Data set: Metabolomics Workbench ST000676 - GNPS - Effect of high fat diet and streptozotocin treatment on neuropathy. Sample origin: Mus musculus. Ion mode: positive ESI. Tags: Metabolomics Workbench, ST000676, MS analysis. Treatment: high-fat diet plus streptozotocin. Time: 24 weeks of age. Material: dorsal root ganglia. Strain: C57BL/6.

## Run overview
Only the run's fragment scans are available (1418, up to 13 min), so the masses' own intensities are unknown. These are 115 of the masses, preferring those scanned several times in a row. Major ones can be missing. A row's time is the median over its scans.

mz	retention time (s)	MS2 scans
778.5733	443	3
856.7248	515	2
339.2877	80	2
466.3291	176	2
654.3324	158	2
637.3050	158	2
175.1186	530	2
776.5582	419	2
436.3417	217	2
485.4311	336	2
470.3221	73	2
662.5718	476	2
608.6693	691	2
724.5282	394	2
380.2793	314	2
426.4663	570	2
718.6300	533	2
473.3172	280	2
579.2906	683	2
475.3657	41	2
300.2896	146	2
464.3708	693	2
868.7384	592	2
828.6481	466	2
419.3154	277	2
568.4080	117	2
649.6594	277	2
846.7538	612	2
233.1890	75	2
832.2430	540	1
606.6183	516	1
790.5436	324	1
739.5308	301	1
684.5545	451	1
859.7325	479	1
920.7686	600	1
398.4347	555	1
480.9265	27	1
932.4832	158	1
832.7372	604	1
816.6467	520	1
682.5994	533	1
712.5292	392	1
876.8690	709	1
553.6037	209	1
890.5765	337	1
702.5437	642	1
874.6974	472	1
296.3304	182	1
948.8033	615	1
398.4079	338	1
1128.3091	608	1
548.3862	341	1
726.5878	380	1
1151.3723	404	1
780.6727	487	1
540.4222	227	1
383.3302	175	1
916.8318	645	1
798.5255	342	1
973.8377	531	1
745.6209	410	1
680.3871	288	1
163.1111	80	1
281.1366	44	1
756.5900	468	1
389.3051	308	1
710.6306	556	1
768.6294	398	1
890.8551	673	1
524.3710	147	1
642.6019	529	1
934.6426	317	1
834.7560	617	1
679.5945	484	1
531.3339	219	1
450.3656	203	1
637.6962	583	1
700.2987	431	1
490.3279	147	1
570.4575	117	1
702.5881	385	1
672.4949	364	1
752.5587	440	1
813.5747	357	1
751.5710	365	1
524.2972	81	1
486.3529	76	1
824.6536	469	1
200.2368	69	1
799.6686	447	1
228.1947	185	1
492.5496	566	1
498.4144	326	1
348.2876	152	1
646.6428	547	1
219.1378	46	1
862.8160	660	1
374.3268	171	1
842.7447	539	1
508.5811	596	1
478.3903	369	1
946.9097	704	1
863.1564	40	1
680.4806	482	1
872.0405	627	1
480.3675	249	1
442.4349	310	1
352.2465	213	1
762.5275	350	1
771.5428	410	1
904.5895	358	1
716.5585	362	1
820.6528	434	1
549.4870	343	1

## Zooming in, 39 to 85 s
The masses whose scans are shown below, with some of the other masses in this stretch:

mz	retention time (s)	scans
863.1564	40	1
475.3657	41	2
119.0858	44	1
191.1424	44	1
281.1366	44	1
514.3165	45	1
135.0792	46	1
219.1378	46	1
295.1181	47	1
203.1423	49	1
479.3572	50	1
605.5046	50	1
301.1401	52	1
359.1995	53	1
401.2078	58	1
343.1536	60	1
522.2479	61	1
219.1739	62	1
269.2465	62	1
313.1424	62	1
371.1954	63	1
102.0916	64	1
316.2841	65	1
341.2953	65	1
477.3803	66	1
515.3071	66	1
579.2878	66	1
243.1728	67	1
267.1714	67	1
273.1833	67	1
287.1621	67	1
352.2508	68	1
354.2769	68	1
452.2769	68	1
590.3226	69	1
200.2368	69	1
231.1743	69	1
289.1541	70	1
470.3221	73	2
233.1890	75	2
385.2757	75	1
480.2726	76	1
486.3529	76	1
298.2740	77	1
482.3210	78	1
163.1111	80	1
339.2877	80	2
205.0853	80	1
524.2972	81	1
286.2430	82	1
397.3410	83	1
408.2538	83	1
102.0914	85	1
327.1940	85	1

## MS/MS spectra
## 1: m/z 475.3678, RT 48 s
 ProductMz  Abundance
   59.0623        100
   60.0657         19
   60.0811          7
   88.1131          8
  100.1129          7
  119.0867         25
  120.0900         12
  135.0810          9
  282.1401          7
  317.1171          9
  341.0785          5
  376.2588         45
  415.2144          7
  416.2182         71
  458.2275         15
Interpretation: Small ions: 135.0810 C9H11O+, 100.1129 C6H14N+, 60.0811 C3H10N+.

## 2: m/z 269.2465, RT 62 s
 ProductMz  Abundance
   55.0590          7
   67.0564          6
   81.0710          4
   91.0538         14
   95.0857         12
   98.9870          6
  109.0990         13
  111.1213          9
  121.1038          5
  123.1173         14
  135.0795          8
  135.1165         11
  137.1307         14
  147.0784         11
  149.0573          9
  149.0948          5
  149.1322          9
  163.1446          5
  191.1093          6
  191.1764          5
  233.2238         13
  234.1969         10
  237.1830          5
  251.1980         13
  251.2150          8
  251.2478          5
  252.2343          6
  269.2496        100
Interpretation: Small ions: 123.1173 C9H15+, 95.0857 C7H11+.

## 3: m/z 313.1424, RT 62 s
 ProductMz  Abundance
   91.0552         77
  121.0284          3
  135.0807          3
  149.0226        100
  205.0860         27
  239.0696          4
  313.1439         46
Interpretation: Likely Benzyl butyl phthalate, CCCCOC(=O)c1ccccc1C(=O)OCc1ccccc1 or a close isomer (C19H20O4, [M+H]+). Class: Benzene and substituted derivatives.
Assigned peaks: 149.0226 = C8H5O3+ (loss of C11H16O) | 205.0860 = C12H13O3+ (loss of C7H8O) | 239.0696 = C15H11O3+ (loss of C4H10O) | 313.1439 = precursor

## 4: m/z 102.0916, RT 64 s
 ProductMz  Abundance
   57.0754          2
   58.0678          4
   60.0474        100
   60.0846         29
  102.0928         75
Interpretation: Best ion formula, uncertain: C5H12NO+.

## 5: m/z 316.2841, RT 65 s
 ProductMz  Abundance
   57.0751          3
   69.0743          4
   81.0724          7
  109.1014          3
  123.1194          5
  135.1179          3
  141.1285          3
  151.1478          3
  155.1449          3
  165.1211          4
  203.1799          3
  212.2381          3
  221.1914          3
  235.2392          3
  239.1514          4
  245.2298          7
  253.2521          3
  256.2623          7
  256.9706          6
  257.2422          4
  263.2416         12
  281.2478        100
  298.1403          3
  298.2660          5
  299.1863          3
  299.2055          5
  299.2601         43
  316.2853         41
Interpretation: Ion C18H38NO3+, likely [M+NH4]+ of C18H34O3; structure open. This scan alone may not settle the call.
Assigned peaks: 256.2623 = C16H34NO+ (loss of C2H4O2) | 281.2478 = C18H33O2+ (loss of H2O + NH3) | 316.2853 = precursor
Ranked candidates for C18H34O3 [M+NH4]+: 12-Oxooctadecanoic acid, CCCCCCC(=O)CCCCCCCCCCC(=O)O (0.10) | 9-Oxooctadecanoic acid, CCCCCCCCCC(=O)CCCCCCCC(=O)O (0.09) | 10-Oxooctadecanoic acid, CCCCCCCCC(=O)CCCCCCCCC(=O)O (0.08) | 8-oxo-octadecanoic acid, CCCCCCCCCCC(=O)CCCCCCC(=O)O (0.03) | not listed (0.70)

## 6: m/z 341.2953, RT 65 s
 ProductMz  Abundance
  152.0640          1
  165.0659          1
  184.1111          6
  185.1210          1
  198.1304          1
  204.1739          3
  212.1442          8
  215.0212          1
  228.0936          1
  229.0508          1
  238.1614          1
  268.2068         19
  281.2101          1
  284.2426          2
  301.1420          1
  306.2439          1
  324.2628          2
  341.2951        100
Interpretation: Formula candidates: C23H37N2+ 0.68. Top candidate: [M+H]+ of C23H36N2. If C23H37N2+: peaks explained: 268.2068 C19H26N+, 212.1442 C15H18N+, 204.1739 C14H22N+, 184.1111 C13H14N+.

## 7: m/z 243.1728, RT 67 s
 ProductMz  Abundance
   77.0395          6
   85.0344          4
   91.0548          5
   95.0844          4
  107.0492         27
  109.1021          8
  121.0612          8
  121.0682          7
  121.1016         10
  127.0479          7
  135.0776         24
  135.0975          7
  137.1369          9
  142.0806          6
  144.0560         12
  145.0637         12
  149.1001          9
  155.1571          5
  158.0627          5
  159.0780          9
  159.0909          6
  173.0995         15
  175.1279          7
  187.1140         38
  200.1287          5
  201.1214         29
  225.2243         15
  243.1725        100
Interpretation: Small ions: 121.1016 C9H13+, 109.1021 C8H13+, 107.0492 C7H7O+, 91.0548 C7H7+, 77.0395 C6H5+.

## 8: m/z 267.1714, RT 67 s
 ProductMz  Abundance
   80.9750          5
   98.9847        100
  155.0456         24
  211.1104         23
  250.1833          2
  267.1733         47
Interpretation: C12H27O4P, seen as [M+H]+; assigned to Tributyl phosphate, CCCCOP(=O)(OCCCC)OCCCC. Class: Organic phosphoric acids and derivatives.
Assigned peaks: 98.9847 = H4O4P+ (loss of C12H24) | 211.1104 = C8H20O4P+ (*OP(=O)(OCCCC)OCCCC) | 267.1733 = precursor
Ranked candidates for C12H27O4P [M+H]+: Tributyl phosphate, CCCCOP(=O)(OCCCC)OCCCC (0.92) | not listed (0.08)

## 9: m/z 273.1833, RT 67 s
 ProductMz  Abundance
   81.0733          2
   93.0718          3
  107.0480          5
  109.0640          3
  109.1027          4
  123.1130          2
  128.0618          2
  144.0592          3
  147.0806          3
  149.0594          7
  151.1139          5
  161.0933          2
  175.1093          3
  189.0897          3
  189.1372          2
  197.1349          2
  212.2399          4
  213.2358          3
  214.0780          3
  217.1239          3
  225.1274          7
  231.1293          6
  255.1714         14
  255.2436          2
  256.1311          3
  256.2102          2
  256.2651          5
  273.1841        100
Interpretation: Ion formula C18H25O2+; adduct and structure open. This scan alone may not settle the call.

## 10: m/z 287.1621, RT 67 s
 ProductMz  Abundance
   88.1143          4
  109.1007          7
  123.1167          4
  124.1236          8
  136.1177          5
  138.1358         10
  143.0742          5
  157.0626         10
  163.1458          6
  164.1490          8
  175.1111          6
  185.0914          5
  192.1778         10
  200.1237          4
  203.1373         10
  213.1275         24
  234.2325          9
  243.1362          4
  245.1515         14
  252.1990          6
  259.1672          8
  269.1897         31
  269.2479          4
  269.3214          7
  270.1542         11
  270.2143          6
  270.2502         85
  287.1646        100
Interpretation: Losses from the precursor: C2H2O to 245.1515. Small ions: 109.1007 C8H13+.

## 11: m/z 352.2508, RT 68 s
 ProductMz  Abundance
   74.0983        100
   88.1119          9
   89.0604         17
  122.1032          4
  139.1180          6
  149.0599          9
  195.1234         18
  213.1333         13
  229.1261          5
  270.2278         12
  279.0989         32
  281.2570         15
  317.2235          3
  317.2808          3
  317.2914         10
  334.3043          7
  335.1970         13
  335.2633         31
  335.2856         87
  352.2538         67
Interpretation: Small ions: 89.0604 C4H9O2+, 88.1119 C5H14N+. Possible markers: 89.0604 (polyethylene glycol unit).

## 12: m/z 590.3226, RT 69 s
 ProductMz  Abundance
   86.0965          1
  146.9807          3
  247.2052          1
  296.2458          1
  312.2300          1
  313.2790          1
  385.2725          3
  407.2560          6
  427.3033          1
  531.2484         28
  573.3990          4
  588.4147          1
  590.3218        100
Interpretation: Tentatively the lipid LPC 22:6 (C30H50NO7P, [M+Na]+).
Assigned peaks: 146.9807 = C2H5NaO4P+ | 531.2484 = C27H41NaO7P+ (loss of C3H9N) | 590.3218 = precursor

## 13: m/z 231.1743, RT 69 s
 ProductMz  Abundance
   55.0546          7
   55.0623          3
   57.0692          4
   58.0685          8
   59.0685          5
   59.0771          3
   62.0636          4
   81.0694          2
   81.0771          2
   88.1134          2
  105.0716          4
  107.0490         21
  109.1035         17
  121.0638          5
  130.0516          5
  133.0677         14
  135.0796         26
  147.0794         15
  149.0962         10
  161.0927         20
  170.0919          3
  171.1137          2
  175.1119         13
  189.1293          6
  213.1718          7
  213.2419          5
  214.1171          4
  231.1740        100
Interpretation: Best ion formula, uncertain: C16H23O+. Another ion of the same compound would help confirm this.

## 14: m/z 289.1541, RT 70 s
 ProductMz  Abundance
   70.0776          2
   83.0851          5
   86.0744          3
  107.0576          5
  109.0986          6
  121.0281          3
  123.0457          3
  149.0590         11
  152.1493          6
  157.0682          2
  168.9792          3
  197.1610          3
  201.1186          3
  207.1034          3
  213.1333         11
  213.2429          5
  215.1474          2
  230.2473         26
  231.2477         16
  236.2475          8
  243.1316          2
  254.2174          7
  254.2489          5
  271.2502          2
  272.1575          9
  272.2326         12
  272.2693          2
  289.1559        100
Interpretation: Comes out with scan 8, and the two masses fit one molecule, C12H27O4P, as [M+H]+ there and [M+Na]+ here. Without that clue: Losses from the precursor: C8H13NO5 to 86.0744. Small ions: 83.0851 C6H11+.

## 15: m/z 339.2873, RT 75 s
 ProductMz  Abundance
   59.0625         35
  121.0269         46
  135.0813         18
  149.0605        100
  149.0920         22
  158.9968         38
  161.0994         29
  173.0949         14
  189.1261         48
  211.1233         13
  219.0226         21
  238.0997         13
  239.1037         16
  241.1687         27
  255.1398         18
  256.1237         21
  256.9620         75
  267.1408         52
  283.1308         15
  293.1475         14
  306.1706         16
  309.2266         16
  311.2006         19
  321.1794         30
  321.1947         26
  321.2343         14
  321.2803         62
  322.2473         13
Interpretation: Small ions: 135.0813 C9H11O+.

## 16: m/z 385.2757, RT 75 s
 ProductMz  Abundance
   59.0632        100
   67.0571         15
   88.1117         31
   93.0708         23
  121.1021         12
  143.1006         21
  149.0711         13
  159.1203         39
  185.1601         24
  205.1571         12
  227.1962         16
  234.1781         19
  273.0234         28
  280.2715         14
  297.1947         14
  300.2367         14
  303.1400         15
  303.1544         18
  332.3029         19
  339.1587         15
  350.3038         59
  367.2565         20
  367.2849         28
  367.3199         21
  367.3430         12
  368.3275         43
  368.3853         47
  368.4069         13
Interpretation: Small ions: 121.1021 C9H13+, 93.0708 C7H9+, 88.1117 C5H14N+.

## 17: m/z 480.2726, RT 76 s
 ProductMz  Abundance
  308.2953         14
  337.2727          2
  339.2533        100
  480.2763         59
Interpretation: Losses from the precursor: C2H8NO4P to 339.2533. Formula candidates: C22H43NO8P+ 0.57. Top candidate: [M+H]+ of C22H42NO8P. If C22H43NO8P+: fragment formulas: 339.2533 C20H35O4+, 308.2953 C20H38NO+.

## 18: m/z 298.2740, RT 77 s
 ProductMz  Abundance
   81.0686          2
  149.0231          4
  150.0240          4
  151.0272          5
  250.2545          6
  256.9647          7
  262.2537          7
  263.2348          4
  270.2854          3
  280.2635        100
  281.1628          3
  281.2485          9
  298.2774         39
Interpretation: Ion C18H36NO2+, likely [M+H]+ of C18H35NO2; structure open.
Assigned peaks: 262.2537 = C18H32N+ (loss of 2 H2O) | 280.2635 = C18H34NO+ (loss of H2O) | 281.2485 = C18H33O2+ (loss of NH3) | 298.2774 = precursor

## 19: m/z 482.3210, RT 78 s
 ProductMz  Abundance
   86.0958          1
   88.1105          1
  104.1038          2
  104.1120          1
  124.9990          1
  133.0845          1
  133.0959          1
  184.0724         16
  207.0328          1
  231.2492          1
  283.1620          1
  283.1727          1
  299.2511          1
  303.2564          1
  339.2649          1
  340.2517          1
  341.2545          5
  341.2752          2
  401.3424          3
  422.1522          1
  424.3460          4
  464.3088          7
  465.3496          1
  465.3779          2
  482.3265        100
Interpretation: Losses from the precursor: H2O to 464.3088. Small ions: 86.0958 C5H12N+.

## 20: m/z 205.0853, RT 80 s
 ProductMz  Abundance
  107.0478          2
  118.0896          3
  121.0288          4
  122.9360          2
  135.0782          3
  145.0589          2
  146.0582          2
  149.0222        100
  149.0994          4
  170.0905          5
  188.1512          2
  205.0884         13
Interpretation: Ion formula C12H13O3+; adduct and structure open. This scan alone may not settle the call.

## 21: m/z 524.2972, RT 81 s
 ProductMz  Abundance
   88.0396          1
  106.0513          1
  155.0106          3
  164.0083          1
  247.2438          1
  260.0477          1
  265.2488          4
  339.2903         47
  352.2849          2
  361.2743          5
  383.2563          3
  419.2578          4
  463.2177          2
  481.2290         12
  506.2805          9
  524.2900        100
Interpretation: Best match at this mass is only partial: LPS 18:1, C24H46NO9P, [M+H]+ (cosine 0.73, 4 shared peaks).

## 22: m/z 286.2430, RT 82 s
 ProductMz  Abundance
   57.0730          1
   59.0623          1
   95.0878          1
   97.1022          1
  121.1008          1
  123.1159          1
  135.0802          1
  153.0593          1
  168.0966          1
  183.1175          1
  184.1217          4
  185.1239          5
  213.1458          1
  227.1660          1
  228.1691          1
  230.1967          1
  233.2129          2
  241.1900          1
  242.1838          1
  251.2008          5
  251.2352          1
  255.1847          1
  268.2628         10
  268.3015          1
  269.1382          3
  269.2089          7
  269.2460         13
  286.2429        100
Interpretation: Unassigned.

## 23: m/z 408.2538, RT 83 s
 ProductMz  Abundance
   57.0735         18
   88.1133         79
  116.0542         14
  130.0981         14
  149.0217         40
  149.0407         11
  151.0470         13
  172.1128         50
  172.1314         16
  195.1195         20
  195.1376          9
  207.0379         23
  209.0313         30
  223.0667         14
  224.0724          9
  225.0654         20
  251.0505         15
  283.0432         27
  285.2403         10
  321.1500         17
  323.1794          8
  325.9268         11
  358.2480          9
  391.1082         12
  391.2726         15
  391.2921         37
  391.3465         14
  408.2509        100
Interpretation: Best ion formula, uncertain: C26H34NO3+.

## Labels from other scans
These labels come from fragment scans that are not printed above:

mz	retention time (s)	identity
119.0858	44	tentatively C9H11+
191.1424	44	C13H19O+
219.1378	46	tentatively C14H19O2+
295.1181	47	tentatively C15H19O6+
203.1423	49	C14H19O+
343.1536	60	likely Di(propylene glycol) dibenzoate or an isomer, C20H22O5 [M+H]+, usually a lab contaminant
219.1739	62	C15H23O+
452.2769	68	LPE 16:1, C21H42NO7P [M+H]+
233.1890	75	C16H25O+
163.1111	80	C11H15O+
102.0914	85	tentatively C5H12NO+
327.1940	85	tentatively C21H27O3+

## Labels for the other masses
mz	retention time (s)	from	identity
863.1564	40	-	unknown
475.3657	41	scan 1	unknown
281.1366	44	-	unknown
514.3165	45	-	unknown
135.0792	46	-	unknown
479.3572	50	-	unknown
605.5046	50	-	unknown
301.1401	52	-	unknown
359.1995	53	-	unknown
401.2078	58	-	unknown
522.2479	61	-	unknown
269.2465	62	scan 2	unknown
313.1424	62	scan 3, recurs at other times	likely Benzyl butyl phthalate or an isomer, C19H20O4 [M+H]+, usually a lab contaminant (perhaps background, or a peak's tail)
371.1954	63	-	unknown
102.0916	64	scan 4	tentatively C5H12NO+
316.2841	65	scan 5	probably C18H34O3 [M+NH4]+
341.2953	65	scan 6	unknown
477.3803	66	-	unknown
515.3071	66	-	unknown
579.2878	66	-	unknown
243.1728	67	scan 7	unknown
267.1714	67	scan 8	Tributyl phosphate, C12H27O4P [M+H]+, usually a lab contaminant
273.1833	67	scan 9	probably C18H25O2+
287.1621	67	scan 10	unknown
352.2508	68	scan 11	unknown
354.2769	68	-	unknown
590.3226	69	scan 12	tentatively LPC 22:6, C30H50NO7P [M+Na]+
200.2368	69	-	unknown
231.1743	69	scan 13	tentatively C16H23O+
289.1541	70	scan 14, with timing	probably [M+Na]+ of the molecule that gives 267.1714 (Tributyl phosphate), usually a lab contaminant
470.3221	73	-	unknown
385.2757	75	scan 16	unknown
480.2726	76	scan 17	unknown
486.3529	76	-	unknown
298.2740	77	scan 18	probably C18H35NO2 [M+H]+
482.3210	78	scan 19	unknown
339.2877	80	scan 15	unknown
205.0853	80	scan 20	probably C12H13O3+
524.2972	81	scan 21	unknown
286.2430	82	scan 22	unknown
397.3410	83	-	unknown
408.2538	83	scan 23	tentatively C26H34NO3+

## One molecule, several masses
- At 67 s, 2 masses probably come from one molecule, Tributyl phosphate (C12H27O4P), usually a lab contaminant: 267.1714 [M+H]+ and 289.1541 [M+Na]+.